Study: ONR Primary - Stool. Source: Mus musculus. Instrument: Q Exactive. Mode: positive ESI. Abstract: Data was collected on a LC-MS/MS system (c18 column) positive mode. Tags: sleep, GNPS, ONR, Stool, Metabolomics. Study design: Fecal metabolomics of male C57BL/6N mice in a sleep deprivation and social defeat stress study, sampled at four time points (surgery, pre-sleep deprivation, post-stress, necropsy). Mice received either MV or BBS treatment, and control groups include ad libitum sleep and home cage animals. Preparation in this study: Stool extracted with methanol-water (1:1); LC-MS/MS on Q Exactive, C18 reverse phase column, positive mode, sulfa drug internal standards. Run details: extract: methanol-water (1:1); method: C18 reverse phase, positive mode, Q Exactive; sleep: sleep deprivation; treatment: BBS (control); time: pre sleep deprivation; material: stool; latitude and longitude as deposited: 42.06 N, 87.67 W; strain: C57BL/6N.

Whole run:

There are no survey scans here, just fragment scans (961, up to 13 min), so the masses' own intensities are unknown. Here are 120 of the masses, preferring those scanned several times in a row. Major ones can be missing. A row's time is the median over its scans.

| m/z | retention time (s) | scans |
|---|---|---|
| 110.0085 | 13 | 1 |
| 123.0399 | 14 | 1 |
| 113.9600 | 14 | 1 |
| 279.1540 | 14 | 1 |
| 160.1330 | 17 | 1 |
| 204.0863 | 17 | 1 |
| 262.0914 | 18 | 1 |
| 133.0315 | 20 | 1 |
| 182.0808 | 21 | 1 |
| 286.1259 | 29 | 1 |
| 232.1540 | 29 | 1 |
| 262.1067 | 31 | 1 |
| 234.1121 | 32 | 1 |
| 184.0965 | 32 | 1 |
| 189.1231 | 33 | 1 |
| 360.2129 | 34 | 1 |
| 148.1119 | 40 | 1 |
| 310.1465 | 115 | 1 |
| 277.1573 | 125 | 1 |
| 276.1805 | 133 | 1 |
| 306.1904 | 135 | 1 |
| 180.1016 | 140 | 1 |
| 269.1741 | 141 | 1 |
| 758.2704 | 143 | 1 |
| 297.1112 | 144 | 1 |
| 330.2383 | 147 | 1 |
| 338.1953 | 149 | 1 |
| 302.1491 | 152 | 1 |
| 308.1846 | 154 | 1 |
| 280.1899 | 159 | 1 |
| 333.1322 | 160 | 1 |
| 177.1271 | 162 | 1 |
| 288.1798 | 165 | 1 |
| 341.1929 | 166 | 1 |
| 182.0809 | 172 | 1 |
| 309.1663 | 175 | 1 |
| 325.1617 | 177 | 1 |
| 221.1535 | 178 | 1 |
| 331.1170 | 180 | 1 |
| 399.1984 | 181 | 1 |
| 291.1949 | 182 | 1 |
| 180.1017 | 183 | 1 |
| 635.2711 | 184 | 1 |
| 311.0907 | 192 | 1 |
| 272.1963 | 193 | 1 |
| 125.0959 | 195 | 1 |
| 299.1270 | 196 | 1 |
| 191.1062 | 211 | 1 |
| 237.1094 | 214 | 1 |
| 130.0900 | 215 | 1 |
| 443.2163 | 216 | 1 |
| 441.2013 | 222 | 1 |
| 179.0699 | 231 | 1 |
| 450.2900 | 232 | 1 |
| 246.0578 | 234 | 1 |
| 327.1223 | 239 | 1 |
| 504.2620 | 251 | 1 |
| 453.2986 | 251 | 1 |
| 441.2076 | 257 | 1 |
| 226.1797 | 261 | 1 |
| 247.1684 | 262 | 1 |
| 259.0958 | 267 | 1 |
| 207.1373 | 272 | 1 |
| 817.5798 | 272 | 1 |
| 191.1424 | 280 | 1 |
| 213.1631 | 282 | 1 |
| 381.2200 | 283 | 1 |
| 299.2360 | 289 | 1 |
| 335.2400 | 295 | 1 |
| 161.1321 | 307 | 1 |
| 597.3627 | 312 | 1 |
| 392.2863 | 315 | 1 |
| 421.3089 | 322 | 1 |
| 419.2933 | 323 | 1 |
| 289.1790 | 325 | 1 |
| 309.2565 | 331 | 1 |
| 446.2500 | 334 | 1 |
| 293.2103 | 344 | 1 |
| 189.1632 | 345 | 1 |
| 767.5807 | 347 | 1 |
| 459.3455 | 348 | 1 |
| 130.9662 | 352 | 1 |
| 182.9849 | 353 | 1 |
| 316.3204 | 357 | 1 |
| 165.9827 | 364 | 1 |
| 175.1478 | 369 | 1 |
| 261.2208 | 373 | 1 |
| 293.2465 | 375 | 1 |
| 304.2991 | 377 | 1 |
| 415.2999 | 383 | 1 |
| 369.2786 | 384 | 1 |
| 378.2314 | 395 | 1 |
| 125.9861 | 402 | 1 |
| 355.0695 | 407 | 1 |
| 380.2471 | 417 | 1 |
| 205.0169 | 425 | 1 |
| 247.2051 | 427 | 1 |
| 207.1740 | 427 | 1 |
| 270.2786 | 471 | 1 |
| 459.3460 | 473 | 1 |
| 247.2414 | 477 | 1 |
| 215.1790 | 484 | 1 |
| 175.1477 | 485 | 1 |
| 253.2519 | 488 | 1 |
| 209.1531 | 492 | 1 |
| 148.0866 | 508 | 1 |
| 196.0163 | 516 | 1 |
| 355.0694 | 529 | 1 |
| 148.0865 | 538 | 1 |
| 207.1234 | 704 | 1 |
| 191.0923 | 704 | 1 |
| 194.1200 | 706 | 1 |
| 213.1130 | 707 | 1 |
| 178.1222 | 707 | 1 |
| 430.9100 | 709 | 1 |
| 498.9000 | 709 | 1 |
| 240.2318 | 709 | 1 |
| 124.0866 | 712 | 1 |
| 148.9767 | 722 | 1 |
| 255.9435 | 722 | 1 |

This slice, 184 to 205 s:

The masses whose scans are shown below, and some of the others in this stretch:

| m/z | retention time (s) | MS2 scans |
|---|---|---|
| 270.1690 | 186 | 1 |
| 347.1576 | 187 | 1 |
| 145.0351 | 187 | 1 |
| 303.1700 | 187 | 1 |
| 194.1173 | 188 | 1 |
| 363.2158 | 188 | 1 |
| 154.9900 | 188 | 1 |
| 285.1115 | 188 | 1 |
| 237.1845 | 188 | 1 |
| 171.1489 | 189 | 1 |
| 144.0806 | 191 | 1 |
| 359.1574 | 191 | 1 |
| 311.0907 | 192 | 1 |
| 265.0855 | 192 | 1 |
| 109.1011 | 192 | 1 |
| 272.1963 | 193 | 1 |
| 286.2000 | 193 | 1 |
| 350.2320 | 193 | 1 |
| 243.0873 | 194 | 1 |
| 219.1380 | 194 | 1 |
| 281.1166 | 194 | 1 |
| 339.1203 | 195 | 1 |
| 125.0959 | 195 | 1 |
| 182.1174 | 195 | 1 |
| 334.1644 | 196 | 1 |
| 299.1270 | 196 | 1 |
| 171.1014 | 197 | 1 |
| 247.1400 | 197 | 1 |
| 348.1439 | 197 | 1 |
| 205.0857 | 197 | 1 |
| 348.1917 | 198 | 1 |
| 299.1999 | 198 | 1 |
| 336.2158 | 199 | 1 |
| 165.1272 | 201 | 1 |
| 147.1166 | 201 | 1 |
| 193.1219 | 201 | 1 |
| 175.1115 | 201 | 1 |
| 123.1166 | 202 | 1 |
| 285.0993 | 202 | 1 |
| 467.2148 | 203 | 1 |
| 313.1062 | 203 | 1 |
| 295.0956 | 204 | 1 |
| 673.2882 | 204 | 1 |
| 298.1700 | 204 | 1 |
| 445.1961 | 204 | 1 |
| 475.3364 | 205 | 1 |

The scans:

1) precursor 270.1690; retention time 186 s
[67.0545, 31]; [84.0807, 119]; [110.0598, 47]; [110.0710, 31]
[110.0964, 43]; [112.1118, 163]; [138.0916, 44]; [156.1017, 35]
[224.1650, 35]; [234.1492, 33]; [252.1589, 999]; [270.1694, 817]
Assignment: The ion is C14H24NO4+. Confidence 1.00.
Possible structures for C14H23NO4 [M+H]+ (probability): O=C(O)CCCCCCCC(=O)C=CC=NCCO (14%); CCCCCCCC(O)=C1C(=O)C(CCO)N=C1O (in silico) (3%); none of these (83%)
Peak formulas, by exact mass: 84.0807 C5H10N+; 110.0598 C6H8NO+; 110.0964 C7H12N+; 112.1118 C7H14N+; 138.0916 C8H12NO+; 252.1589 C14H22NO3+ loss of H2O; 270.1694 C14H24NO4+ precursor

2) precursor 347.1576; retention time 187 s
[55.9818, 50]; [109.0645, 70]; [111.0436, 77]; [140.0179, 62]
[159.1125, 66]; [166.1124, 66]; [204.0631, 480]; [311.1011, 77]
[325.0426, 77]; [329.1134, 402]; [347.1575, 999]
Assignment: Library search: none. Formula: undetermined. Small ions: 159.1125 C7H15N2O2+, 109.0645 C7H9O+.

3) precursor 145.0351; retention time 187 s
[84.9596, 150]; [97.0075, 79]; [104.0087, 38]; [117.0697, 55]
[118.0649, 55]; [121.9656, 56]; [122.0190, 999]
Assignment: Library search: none. Formula: undetermined.

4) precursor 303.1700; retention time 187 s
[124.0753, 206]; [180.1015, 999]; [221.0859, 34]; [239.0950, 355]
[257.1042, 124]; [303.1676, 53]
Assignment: Tentative composition C17H23N2O3+. Confidence 0.53.
Peak formulas, by exact mass: 124.0753 C7H10NO+; 180.1015 C10H14NO2+; 257.1042 C15H15NO3+•; 303.1676 C17H23N2O3+ precursor

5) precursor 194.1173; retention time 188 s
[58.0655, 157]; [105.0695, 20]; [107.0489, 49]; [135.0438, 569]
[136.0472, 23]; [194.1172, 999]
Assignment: Tentatively (4-carboxyphenyl)methyl-trimethylazanium, C[N+](C)(C)Cc1ccc(C(=O)O)cc1 or a related isomer (C11H16NO2, [M]+). Confidence 0.52.
Possible structures for C11H16NO2 [M]+ (probability): (4-carboxyphenyl)methyl-trimethylazanium, C[N+](C)(C)Cc1ccc(C(=O)O)cc1 (49%); (3-carboxyphenyl)methyl-trimethylazanium, C[N+](C)(C)Cc1cccc(C(=O)O)c1 (6%); none of these (45%)
Peak formulas, by exact mass: 58.0655 C3H8N+; 107.0489 C7H7O+ loss of C4H9NO; 135.0438 C8H7O2+ loss of C3H9N; 194.1172 C11H16NO2+ precursor

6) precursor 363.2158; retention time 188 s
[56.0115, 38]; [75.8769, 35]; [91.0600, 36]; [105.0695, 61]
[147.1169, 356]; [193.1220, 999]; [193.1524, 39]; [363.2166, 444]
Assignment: C21H31O5+; most likely C21H30O5 as [M+H]+. No structure assigned. Confidence 0.72.
Peak formulas, by exact mass: 105.0695 C8H9+; 147.1169 C11H15+; 193.1220 C12H17O2+; 363.2166 C21H31O5+ precursor

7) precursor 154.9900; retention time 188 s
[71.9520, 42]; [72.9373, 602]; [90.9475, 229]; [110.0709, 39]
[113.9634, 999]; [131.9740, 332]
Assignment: Likely inorganic or metal-containing ion. Confidence 0.80.

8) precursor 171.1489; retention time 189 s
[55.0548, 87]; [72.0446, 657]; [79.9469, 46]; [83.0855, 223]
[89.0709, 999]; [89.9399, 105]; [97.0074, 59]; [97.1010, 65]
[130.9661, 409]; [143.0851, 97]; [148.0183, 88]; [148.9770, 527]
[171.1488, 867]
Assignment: Tentatively 3-Cyclohexyl-1,1-dimethylurea, CN(C)C(=O)NC1CCCCC1 (C9H18N2O, [M+H]+). Confidence 0.58.
Possible structures for C9H18N2O [M+H]+ (probability): 3-Cyclohexyl-1,1-dimethylurea, CN(C)C(=O)NC1CCCCC1 (58%); none of these (42%)
Peak formulas, by exact mass: 55.0548 C4H7+; 72.0446 C3H6NO+ loss of C6H13N; 83.0855 C6H11+ loss of C3H8N2O; 89.0709 C3H9N2O+ loss of C6H10; 97.1010 C7H13+ loss of C2H6N2O; 171.1488 C9H19N2O+ precursor

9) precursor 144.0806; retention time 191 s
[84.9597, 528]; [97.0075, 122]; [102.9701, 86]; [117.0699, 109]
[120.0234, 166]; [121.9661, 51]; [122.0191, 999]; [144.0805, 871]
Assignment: The ion is C10H10N+. Another ion of the same compound would help confirm this. Much of the strong signal is not assigned to this ion.

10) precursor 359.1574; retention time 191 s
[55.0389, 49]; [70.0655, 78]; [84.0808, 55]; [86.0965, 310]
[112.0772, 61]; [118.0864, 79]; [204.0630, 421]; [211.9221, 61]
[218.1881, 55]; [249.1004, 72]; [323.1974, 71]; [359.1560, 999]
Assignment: C17H24N2NaO5+; most likely C17H24N2O5 as [M+Na]+. No structure assigned. This scan alone may not settle the call. Confidence 0.73.
Peak formulas, by exact mass: 70.0655 C4H8N+; 84.0808 C5H10N+; 86.0965 C5H12N+; 118.0864 C5H12NO2+; 204.0630 C9H11NNaO3+; 359.1560 C17H24N2NaO5+ precursor

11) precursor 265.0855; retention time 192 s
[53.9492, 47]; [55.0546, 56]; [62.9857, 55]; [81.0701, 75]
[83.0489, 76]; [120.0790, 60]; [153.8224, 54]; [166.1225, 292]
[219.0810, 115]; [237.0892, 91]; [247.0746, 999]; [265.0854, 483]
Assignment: Tentative composition C17H13O3+. Confidence 0.79.
Peak formulas, by exact mass: 83.0489 C5H7O+; 219.0810 C16H11O+ loss of CH2O2; 247.0746 C17H11O2+ loss of H2O; 265.0854 C17H13O3+ precursor

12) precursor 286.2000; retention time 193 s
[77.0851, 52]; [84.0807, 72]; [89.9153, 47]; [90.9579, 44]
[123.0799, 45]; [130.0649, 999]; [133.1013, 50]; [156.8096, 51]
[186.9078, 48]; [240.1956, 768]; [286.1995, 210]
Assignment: Tentative composition C15H28NO4+. Confidence 0.79. Class: Carboxylic acids and derivatives.
Peak formulas, by exact mass: 84.0807 C5H10N+; 123.0799 C8H11O+; 130.0649 C9H8N+; 133.1013 C10H13+; 240.1956 C14H26NO2+ loss of CH2O2; 286.1995 C15H28NO4+ precursor

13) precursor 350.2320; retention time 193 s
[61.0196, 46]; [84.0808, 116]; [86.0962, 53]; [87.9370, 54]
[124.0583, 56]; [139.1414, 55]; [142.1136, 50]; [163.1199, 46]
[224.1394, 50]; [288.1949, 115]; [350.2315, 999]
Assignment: Tentative composition C20H32NO4+. Confidence 0.71.
Peak formulas, by exact mass: 84.0808 C5H10N+; 86.0962 C5H12N+; 224.1394 C13H20O3+•; 288.1949 C18H26NO2+ loss of C2H6O2; 350.2315 C20H32NO4+ precursor

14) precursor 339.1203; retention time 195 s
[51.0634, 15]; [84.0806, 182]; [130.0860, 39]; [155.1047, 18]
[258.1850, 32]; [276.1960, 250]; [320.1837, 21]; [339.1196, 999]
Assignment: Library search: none. Formula: undetermined. Small ions: 130.0860 C6H12NO2+, 84.0806 C5H10N+. Commonly read as 84.0806 (lysine or pipecolate immonium), though other structures fit.

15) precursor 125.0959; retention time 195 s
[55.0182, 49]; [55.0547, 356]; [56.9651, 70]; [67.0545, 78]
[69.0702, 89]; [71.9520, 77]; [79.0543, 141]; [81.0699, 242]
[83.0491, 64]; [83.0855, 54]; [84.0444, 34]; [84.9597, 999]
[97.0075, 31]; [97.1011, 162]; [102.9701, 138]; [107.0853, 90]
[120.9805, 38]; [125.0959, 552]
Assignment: C8H13O+; most likely C8H12O as [M+H]+. No structure assigned.

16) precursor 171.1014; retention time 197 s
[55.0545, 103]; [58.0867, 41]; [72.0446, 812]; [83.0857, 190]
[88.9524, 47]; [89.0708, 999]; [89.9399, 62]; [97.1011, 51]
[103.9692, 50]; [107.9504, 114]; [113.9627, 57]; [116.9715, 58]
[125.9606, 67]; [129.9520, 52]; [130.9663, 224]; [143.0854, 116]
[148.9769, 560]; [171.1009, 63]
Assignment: The ion is C9H15O3+. Much of the strong signal is not assigned to this ion.

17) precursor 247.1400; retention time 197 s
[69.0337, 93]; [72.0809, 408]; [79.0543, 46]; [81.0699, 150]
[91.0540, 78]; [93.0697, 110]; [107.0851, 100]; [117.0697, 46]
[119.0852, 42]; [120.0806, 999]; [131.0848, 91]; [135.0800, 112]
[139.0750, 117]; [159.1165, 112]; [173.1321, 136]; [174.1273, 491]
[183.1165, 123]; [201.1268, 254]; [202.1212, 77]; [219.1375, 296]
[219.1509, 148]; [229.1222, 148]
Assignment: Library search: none. Formula: undetermined. Small ions: 174.1273 C12H16N+, 173.1321 C13H17+, 135.0800 C9H11O+, 120.0806 C8H10N+, 107.0851 C8H11+, 93.0697 C7H9+, 91.0540 C7H7+, 81.0699 C6H9+, 72.0809 C4H10N+, 69.0337 C4H5O+. Commonly read as 120.0806 (phenylalanine immonium), though other structures fit.

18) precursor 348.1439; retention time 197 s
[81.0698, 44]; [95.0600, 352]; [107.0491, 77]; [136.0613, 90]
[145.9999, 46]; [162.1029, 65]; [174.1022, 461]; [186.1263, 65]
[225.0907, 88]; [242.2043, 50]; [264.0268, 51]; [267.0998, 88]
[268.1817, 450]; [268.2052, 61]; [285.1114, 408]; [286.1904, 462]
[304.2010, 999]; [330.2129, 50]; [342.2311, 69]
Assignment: The ion is C18H22NO6+. This scan alone may not settle the call. Much of the strong signal is not assigned to this ion.

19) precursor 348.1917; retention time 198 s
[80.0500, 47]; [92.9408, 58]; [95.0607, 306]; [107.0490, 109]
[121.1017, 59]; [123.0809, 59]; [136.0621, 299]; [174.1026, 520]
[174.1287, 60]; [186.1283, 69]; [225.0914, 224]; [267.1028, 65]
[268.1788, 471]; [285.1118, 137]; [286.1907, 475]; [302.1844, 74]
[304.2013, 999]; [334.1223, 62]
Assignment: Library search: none. Ranked ion formulas (unconfirmed): C18H26N3O4+, score 0.59. The first would be C18H25N3O4 as [M+H]+. Assuming C18H26N3O4+: peaks explained: 304.2013 C17H26N3O2+, 286.1907 C17H24N3O+, 225.0914 C15H13O2+, 186.1283 C13H16N+, 174.1026 C10H12N3+, 123.0809 C8H11O+, 121.1017 C9H13+, 107.0490 C7H7O+, 95.0607 C5H7N2+, 80.0500 C5H6N+. Neutral losses: CO2 to 304.2013.

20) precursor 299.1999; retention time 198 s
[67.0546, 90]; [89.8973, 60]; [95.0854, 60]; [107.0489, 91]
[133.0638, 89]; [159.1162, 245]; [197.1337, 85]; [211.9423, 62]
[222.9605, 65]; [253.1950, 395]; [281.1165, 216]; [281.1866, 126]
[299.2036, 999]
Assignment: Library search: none. Formula: undetermined. Neutral losses: CH2O2 to 253.1950. Small ions: 159.1162 C12H15+, 107.0489 C7H7O+, 95.0854 C7H11+, 67.0546 C5H7+.

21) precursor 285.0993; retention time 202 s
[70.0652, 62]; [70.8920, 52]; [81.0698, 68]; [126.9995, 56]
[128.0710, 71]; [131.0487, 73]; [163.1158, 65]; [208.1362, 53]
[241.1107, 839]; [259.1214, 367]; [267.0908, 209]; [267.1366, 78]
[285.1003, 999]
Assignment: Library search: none. Formula: undetermined. Neutral losses: CO2 to 241.1107. Small ions: 128.0710 C6H10NO2+, 81.0698 C6H9+, 70.0652 C4H8N+.

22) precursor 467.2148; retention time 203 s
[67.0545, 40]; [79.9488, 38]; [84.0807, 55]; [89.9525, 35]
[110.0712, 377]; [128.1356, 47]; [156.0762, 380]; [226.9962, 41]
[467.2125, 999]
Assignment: Tentatively JBIR-94, COc1cc(CCC(=O)NCCCCNC(=O)CCc2ccc(O)c(OC)c2)ccc1O (C24H32N2O6, [M+Na]+). Confidence 0.56. Class: Phenols. Another ion of the same compound would help confirm this.
Peak formulas, by exact mass: 67.0545 C5H7+; 84.0807 C5H10N+; 467.2125 C24H32N2NaO6+ precursor

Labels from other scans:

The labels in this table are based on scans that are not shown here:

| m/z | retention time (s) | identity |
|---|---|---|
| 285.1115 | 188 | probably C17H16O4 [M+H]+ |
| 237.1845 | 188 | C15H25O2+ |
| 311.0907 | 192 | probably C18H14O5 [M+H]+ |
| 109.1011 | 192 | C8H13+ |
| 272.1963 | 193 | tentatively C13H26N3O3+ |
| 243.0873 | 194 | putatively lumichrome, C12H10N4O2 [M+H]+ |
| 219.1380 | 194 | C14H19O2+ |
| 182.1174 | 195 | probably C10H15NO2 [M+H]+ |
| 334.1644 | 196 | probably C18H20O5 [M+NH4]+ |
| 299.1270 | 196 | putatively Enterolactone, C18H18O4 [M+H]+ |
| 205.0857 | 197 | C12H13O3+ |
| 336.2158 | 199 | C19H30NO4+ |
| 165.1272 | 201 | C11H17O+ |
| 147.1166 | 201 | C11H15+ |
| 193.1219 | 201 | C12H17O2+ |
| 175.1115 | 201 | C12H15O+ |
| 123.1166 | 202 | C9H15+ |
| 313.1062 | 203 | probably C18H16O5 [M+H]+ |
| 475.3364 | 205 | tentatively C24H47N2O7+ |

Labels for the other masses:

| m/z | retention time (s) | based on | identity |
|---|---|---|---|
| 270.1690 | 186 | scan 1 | C14H24NO4+ |
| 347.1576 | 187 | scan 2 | unlabelled |
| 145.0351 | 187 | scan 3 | unlabelled |
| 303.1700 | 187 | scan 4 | tentatively C17H23N2O3+ |
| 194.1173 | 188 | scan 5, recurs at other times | tentatively (4-carboxyphenyl)methyl-trimethylazanium or an isomer, C11H16NO2 [M]+, usually a lab contaminant (perhaps background, or a peak's tail) |
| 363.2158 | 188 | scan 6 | probably C21H30O5 [M+H]+ |
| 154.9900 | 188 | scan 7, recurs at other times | probably an inorganic or metal-containing ion (perhaps background, or a peak's tail) |
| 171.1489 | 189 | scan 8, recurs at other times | tentatively 3-Cyclohexyl-1,1-dimethylurea, C9H18N2O [M+H]+ (perhaps background, or a peak's tail) |
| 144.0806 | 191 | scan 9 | probably C10H10N+ (the spectrum may be mixed) |
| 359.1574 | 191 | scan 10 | probably C17H24N2O5 [M+Na]+ |
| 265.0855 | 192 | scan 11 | tentatively C17H13O3+ |
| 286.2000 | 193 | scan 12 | tentatively C15H28NO4+ |
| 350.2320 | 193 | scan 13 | tentatively C20H32NO4+ |
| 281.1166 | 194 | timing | probably [M+H-H2O]+ of the molecule that gives 299.1270 (putatively Enterolactone) |
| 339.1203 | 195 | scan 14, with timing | probably [M+Na]+ of the molecule that gives 334.1644 (C18H20O5) |
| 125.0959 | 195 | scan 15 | probably C8H12O [M+H]+ |
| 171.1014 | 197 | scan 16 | probably C9H15O3+ (the spectrum may be mixed) |
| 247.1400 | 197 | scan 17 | unlabelled |
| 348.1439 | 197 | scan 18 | probably C18H22NO6+ (the spectrum may be mixed) |
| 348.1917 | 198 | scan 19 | unlabelled |
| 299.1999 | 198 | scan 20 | unlabelled |
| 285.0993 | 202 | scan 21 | unlabelled |
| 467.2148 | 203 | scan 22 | tentatively JBIR-94, C24H32N2O6 [M+Na]+ |
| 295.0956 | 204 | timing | probably [M+H-H2O]+ of the molecule that gives 313.1062 (C18H16O5) |
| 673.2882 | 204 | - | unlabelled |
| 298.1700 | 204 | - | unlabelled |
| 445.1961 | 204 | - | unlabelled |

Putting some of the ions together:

- At 196 s, 2 masses probably come from one molecule, C18H20O5: 334.1644 [M+NH4]+ and 339.1203 [M+Na]+.
- At 196 s, 2 masses probably come from one molecule, putatively Enterolactone (C18H18O4): 299.1270 [M+H]+ and 281.1166 [M+H-H2O]+.
- At 203 s, 2 masses probably come from one molecule, C18H16O5: 313.1062 [M+H]+ and 295.0956 [M+H-H2O]+.